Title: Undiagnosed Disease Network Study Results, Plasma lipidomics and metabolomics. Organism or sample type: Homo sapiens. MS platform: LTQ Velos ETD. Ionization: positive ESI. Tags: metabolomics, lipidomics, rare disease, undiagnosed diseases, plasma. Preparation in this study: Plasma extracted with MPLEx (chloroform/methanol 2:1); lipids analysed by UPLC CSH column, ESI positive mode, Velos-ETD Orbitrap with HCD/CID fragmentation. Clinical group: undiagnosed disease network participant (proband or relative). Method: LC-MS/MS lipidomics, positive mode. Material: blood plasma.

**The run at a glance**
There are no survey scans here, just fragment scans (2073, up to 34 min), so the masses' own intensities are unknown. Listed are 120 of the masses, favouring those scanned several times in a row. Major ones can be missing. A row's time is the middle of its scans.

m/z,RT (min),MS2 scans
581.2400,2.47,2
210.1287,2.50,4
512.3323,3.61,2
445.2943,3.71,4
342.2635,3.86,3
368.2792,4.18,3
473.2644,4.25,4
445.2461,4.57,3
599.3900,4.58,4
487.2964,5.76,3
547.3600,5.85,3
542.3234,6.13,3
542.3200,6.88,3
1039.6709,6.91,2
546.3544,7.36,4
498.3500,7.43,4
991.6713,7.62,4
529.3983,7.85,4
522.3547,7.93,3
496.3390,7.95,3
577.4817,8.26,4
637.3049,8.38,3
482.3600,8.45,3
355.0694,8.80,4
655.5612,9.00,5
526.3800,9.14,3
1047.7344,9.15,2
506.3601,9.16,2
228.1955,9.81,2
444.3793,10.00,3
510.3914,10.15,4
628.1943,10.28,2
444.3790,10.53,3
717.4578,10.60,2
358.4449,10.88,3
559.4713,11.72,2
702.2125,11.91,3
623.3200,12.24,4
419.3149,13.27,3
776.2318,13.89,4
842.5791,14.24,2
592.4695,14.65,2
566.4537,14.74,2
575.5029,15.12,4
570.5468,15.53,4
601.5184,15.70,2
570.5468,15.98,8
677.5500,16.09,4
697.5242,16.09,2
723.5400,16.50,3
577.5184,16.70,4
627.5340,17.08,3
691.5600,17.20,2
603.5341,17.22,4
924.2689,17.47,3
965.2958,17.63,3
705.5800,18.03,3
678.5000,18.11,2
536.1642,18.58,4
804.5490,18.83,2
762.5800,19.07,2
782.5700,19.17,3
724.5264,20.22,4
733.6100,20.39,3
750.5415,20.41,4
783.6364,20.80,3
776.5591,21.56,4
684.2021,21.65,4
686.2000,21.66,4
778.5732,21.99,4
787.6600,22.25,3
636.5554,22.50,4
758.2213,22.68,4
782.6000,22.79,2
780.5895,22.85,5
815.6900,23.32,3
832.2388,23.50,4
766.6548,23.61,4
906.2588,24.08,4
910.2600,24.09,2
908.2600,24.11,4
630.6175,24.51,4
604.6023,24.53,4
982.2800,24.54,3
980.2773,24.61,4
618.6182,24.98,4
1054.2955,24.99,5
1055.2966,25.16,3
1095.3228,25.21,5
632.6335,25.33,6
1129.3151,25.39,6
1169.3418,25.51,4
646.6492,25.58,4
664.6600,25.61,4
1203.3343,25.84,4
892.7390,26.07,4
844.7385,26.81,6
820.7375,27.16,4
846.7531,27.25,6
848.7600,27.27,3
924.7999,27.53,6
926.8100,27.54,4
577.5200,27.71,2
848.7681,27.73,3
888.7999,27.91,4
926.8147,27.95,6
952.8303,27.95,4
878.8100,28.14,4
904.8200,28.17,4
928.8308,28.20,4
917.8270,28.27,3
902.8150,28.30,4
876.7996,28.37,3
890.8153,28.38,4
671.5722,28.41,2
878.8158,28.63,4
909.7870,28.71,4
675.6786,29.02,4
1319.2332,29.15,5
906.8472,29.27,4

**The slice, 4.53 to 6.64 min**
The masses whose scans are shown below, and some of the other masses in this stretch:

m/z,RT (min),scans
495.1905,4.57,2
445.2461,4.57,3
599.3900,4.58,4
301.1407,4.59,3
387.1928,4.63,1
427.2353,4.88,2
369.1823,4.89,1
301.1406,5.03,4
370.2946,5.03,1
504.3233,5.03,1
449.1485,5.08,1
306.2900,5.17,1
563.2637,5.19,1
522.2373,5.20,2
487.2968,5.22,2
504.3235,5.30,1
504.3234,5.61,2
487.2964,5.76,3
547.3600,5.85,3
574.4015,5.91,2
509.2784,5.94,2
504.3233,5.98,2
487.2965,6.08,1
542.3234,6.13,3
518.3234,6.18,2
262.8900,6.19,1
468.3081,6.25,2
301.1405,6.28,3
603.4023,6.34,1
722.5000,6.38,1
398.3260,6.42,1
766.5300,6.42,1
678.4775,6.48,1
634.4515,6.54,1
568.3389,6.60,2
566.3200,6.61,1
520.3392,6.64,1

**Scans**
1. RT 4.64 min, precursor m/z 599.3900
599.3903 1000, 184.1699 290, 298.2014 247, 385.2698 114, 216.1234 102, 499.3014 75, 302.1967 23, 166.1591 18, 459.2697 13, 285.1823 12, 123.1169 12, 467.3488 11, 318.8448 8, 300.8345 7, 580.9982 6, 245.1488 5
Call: Ranked ion formulas (unconfirmed): C31H55N2O9+ 0.73. If C31H55N2O9+: fragments: 499.3014 C25H43N2O8+, 459.2697 C22H39N2O8+, 385.2698 C20H37N2O5+, 302.1967 C15H28NO5+, 298.2014 C16H28NO4+, 216.1234 C10H18NO4+, 184.1699 C11H22NO+, 166.1591 C11H20N+, 123.1169 C9H15+.

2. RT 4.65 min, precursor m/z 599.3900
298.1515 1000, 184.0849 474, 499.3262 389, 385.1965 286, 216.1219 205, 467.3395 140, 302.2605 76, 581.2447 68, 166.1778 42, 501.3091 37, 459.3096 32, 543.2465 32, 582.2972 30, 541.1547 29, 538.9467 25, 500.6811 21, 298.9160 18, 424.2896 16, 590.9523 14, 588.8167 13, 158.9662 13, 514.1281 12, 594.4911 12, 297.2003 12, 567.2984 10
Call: Ranked ion formulas (unconfirmed): C31H55N2O9+ 0.23.

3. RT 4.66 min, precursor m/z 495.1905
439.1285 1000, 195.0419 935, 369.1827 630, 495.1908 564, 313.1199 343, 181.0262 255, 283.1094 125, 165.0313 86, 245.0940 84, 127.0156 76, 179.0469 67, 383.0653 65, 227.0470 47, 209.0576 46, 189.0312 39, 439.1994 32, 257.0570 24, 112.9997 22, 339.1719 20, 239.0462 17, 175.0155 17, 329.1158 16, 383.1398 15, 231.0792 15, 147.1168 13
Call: Ranked ion formulas (unconfirmed): C21H37O9P2+ 0.84. If right, neutral C21H36O9P2, [M+H]+. If C21H37O9P2+: assigned product ions: 439.1285 C17H29O9P2+, 383.0653 C13H21O9P2+, 369.1827 C19H30O5P+, 313.1199 C15H22O5P+, 283.1094 C14H20O4P+, 245.0940 C11H18O4P+, 227.0470 C10H12O4P+, 209.0576 C7H14O5P+, 195.0419 C6H12O5P+, 181.0262 C5H10O5P+, 179.0469 C6H12O4P+, 165.0313 C5H10O4P+, 127.0156 C2H8O4P+. Neutral losses: C4H8 to 439.1285.

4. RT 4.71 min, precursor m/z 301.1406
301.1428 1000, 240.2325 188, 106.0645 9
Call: Composition C16H22NaO4+; not identified further. Another ion of the same compound would help confirm this.

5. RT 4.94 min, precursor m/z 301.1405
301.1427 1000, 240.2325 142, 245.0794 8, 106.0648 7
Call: Ion formula probably C16H22NaO4+.

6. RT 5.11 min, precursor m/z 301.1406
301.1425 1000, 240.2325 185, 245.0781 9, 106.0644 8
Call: Ion formula probably C16H22NaO4+.

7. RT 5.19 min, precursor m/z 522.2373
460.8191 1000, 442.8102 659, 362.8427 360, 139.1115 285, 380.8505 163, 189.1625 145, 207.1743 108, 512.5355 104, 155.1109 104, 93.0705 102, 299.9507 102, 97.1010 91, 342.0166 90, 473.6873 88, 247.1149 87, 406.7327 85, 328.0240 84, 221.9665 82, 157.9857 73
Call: By mass alone: 139.1115 C9H15O+, 97.1010 C7H13+, 93.0705 C7H9+.

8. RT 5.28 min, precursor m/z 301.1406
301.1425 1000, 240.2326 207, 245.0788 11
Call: Ion formula probably C16H22NaO4+. Another ion of the same compound would help confirm this.

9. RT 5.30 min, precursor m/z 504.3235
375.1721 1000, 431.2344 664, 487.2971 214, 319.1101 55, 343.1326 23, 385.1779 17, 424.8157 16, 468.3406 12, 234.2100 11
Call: Ion formula probably C29H47NO4P+. (p = 0.59).
Peak assignments: 487.2971: C29H44O4P+ loss of NH3 | 431.2344: C25H36O4P+ loss of C4H11N | 375.1721: C21H28O4P+ | 319.1101: C17H20O4P+
Structure candidates for C29H43O4P [M+NH4]+, most likely first: CC(C)(C)c1cc2c(c(C(C)(C)C)c1)OP(=O)(O)Oc1c(cc(C(C)(C)C)cc1C(C)(C)C)C2, p=0.47 | something else, p=0.53

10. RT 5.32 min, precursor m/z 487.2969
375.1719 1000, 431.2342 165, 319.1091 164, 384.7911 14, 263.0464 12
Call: Tentatively CC(C)(C)c1cc2c(c(C(C)(C)C)c1)OP(=O)(O)Oc1c(cc(C(C)(C)C)cc1C(C)(C)C)C2 (C29H43O4P, [M+H]+). (p = 0.53). Likely class: Organic phosphoric acids and derivatives.
Peak assignments: 431.2342: C25H36O4P+ loss of C4H8 | 375.1719: C21H28O4P+ | 319.1091: C17H20O4P+
Structure candidates for C29H43O4P [M+H]+, most likely first: CC(C)(C)c1cc2c(c(C(C)(C)C)c1)OP(=O)(O)Oc1c(cc(C(C)(C)C)cc1C(C)(C)C)C2, p=0.53 | CC(C)(C)c1ccc2c(C(C)(C)C)c1Cc1c(C(C)(C)C)ccc(c1C(C)(C)C)OP(=O)(O)O2, p=0.04 | COP1(=O)Oc2c(cc(C(C)(C)C)cc2C(C)(C)C)-c2cc(C(C)(C)C)cc(C(C)(C)C)c2O1, p=0.04 | CC(C)(C)c1cc2c(c(C(C)(C)C)c1)Cc1c(cc(C(C)(C)C)cc1C(C)(C)C)OP(=O)(O)O2, p=0.04 | something else, p=0.35

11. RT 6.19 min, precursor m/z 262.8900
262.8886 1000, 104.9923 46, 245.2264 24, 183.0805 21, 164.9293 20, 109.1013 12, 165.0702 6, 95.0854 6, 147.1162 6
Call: Unknown.

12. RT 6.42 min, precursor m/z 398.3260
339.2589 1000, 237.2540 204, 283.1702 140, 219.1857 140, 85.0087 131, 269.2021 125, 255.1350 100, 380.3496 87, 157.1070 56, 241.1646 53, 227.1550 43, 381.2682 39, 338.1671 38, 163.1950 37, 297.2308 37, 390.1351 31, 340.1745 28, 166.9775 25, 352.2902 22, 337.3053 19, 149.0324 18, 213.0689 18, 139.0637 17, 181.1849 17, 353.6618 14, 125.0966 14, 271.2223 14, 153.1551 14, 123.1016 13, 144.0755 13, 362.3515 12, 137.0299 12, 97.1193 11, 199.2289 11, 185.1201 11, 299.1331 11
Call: Ion formula probably C23H44NO4+. Some main peaks are unassigned, so the spectrum may be mixed.

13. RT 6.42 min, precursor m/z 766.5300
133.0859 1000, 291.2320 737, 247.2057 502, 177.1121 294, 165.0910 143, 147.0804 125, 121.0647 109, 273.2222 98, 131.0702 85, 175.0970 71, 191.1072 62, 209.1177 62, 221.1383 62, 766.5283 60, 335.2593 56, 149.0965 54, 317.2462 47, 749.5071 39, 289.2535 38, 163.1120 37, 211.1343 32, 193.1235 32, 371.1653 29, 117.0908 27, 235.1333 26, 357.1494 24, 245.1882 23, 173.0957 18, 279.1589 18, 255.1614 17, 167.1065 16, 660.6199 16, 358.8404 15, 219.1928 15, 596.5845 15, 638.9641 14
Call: Tentatively CCCCCCCCCc1ccc(OCCOCCOCCOCCOCCOCCOCCOCCOCCOCCOCCOCCO)cc1 or a related isomer (C39H72O13, [M+NH4]+). (p = 0.53). Likely class: Phenol ethers.
Peak assignments: 766.5283: C39H76NO13+ (precursor) | 335.2593: C21H35O3+ | 291.2320: C19H31O2+ | 273.2222: C19H29O+ | 247.2057: C17H27O+ | 221.1383: C10H21O5+ | 209.1177: C12H17O3+ | 191.1072: C12H15O2+ | 177.1121: C8H17O4+ | 175.0970: C8H15O4+ | 165.0910: C10H13O2+ | 149.0965: C10H13O+ | 147.0804: C10H11O+ | 133.0859: C6H13O3+ | 131.0702: C6H11O3+ | 121.0647: C8H9O+
Structure candidates for C39H72O13 [M+NH4]+, most likely first: CCCCCCCCCc1ccc(OCCOCCOCCOCCOCCOCCOCCOCCOCCOCCOCCOCCO)cc1, p=0.36 | CCC(C)CCC(CC)c1ccc(OCCOCCOCCOCCOCCOCCOCCOCCOCCOCCOCCOCCO)cc1, p=0.04 | CCCCCCC(C)(C)c1ccc(OCCOCCOCCOCCOCCOCCOCCOCCOCCOCCOCCOCCO)cc1, p=0.03 | something else, p=0.57

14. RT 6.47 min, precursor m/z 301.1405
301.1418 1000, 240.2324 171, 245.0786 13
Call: Composition C16H22NaO4+; not identified further. Another ion of the same compound would help confirm this.

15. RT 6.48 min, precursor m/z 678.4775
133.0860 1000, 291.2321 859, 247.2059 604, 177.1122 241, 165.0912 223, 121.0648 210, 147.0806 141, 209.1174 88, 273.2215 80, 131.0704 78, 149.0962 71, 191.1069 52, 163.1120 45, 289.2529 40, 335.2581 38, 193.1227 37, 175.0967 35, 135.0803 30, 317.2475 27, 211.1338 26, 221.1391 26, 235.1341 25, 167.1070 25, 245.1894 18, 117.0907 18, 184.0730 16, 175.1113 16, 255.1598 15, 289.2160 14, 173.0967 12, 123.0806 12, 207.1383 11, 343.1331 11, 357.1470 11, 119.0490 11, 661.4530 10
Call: Tentatively CCCCCCCCCc1ccc(OCCOCCOCCOCCOCCOCCOCCOCCOCCOCCO)cc1 or a related isomer (C35H64O11, [M+NH4]+). (p = 0.53).
Peak assignments: 291.2321: C19H31O2+ | 289.2529: C20H33O+ | 273.2215: C19H29O+ | 247.2059: C17H27O+ | 209.1174: C12H17O3+ | 191.1069: C12H15O2+ | 177.1122: C8H17O4+ | 165.0912: C10H13O2+ | 163.1120: C11H15O+ | 149.0962: C10H13O+ | 147.0806: C10H11O+ | 133.0860: C6H13O3+ | 131.0704: C6H11O3+ | 121.0648: C8H9O+
Structure candidates for C35H64O11 [M+NH4]+, most likely first: CCCCCCCCCc1ccc(OCCOCCOCCOCCOCCOCCOCCOCCOCCOCCO)cc1, p=0.34 | CC(C)CC(C)CC(C)c1ccc(OCCOCCOCCOCCOCCOCCOCCOCCOCCOCCO)cc1, p=0.06 | CCC(C)CCC(CC)c1ccc(OCCOCCOCCOCCOCCOCCOCCOCCOCCOCCO)cc1, p=0.06 | CCCCCCC(C)(C)c1ccc(OCCOCCOCCOCCOCCOCCOCCOCCOCCOCCO)cc1, p=0.04 | CC(C)CCCCCCc1ccc(OCCOCCOCCOCCOCCOCCOCCOCCOCCOCCO)cc1, p=0.03 | something else, p=0.47

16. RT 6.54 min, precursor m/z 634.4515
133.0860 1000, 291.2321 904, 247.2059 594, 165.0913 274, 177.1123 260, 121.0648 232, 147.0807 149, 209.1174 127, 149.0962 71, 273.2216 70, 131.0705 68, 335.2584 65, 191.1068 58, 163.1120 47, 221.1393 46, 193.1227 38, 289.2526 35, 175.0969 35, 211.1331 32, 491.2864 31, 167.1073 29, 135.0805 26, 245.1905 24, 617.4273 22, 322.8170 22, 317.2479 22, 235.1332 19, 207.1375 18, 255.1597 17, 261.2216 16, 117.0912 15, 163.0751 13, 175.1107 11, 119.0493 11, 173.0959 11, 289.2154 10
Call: Tentatively Nonoxynol-9, CCCCCCCCCc1ccc(OCCOCCOCCOCCOCCOCCOCCOCCOCCO)cc1 (C33H60O10, [M+NH4]+). (p = 0.52). Likely class: Phenol ethers.
Peak assignments: 335.2584: C21H35O3+ | 291.2321: C19H31O2+ | 273.2216: C19H29O+ | 247.2059: C17H27O+ | 221.1393: C10H21O5+ | 209.1174: C12H17O3+ | 191.1068: C12H15O2+ | 177.1123: C8H17O4+ | 165.0913: C10H13O2+ | 163.1120: C11H15O+ | 149.0962: C10H13O+ | 147.0807: C10H11O+ | 133.0860: C6H13O3+ | 131.0705: C6H11O3+ | 121.0648: C8H9O+
Structure candidates for C33H60O10 [M+NH4]+, most likely first: Nonoxynol-9, CCCCCCCCCc1ccc(OCCOCCOCCOCCOCCOCCOCCOCCOCCO)cc1, p=0.52 | CCC(C)CCC(CC)c1ccc(OCCOCCOCCOCCOCCOCCOCCOCCOCCO)cc1, p=0.07 | CCC(C)CC(C)(CC)c1ccc(OCCOCCOCCOCCOCCOCCOCCOCCOCCO)cc1, p=0.06 | CCCCCCC(C)(C)c1ccc(OCCOCCOCCOCCOCCOCCOCCOCCOCCO)cc1, p=0.05 | something else, p=0.30

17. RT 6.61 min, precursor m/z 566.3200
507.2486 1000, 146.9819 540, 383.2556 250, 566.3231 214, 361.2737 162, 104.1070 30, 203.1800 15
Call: Likely the lipid LPC 20:4 (C28H50NO7P, [M+Na]+). (p = 0.85).
Peak assignments: 566.3231: C28H50NNaO7P+ (precursor) | 507.2486: C25H41NaO7P+ loss of C3H9N | 361.2737: C23H37O3+ | 146.9819: C2H5NaO4P+

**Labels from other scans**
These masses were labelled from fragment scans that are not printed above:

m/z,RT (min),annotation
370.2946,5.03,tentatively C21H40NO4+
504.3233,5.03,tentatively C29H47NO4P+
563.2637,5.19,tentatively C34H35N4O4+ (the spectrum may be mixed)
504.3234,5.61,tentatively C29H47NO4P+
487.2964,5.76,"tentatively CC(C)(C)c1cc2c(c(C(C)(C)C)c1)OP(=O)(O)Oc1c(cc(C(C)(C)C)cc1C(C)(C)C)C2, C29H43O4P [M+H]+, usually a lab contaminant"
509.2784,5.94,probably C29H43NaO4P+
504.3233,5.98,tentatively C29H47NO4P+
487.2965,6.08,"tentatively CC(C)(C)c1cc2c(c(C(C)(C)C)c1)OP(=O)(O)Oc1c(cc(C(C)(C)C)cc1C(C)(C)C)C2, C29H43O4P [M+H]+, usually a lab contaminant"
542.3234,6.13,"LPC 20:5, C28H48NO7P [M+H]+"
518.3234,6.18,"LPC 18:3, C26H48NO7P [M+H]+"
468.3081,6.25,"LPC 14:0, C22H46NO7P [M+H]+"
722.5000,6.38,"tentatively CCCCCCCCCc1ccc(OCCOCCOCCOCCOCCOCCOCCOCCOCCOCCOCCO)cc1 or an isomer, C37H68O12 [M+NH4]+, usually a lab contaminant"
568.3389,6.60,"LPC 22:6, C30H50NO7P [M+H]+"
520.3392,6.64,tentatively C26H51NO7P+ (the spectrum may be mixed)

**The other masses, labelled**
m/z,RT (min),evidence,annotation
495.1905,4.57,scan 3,unlabelled
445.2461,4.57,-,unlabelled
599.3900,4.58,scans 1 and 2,unlabelled
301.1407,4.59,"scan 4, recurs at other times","probably C16H22NaO4+ (perhaps background, or a peak's tail)"
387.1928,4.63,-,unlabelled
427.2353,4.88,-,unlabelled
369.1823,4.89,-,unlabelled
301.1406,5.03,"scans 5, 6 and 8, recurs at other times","tentatively C16H22NaO4+ (perhaps background, or a peak's tail)"
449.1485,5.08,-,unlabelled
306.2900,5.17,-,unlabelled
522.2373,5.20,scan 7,unlabelled
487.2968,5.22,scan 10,"tentatively CC(C)(C)c1cc2c(c(C(C)(C)C)c1)OP(=O)(O)Oc1c(cc(C(C)(C)C)cc1C(C)(C)C)C2, C29H43O4P [M+H]+, usually a lab contaminant"
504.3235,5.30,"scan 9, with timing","probably [M+NH4]+ of the molecule that gives 487.2968 (C29H43O4P), usually a lab contaminant"
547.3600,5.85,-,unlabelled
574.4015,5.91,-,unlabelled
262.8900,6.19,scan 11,unlabelled
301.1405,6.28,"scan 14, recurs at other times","probably C16H22NaO4+ (perhaps background, or a peak's tail)"
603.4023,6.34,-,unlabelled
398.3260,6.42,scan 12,tentatively C23H44NO4+ (the spectrum may be mixed)
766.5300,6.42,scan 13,"tentatively CCCCCCCCCc1ccc(OCCOCCOCCOCCOCCOCCOCCOCCOCCOCCOCCOCCO)cc1 or an isomer, C39H72O13 [M+NH4]+, usually a lab contaminant"
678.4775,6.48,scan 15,"tentatively CCCCCCCCCc1ccc(OCCOCCOCCOCCOCCOCCOCCOCCOCCOCCO)cc1 or an isomer, C35H64O11 [M+NH4]+, usually a lab contaminant"
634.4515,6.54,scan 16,"tentatively Nonoxynol-9, C33H60O10 [M+NH4]+, usually a lab contaminant"
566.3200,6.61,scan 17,"likely LPC 20:4, C28H50NO7P [M+Na]+"

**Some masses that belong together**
- At 5.22 min, 2 masses probably come from one molecule, tentatively CC(C)(C)c1cc2c(c(C(C)(C)C)c1)OP(=O)(O)Oc1c(cc(C(C)(C)C)cc1C(C)(C)C)C2 (C29H43O4P), usually a lab contaminant: 487.2968 [M+H]+ and 504.3235 [M+NH4]+.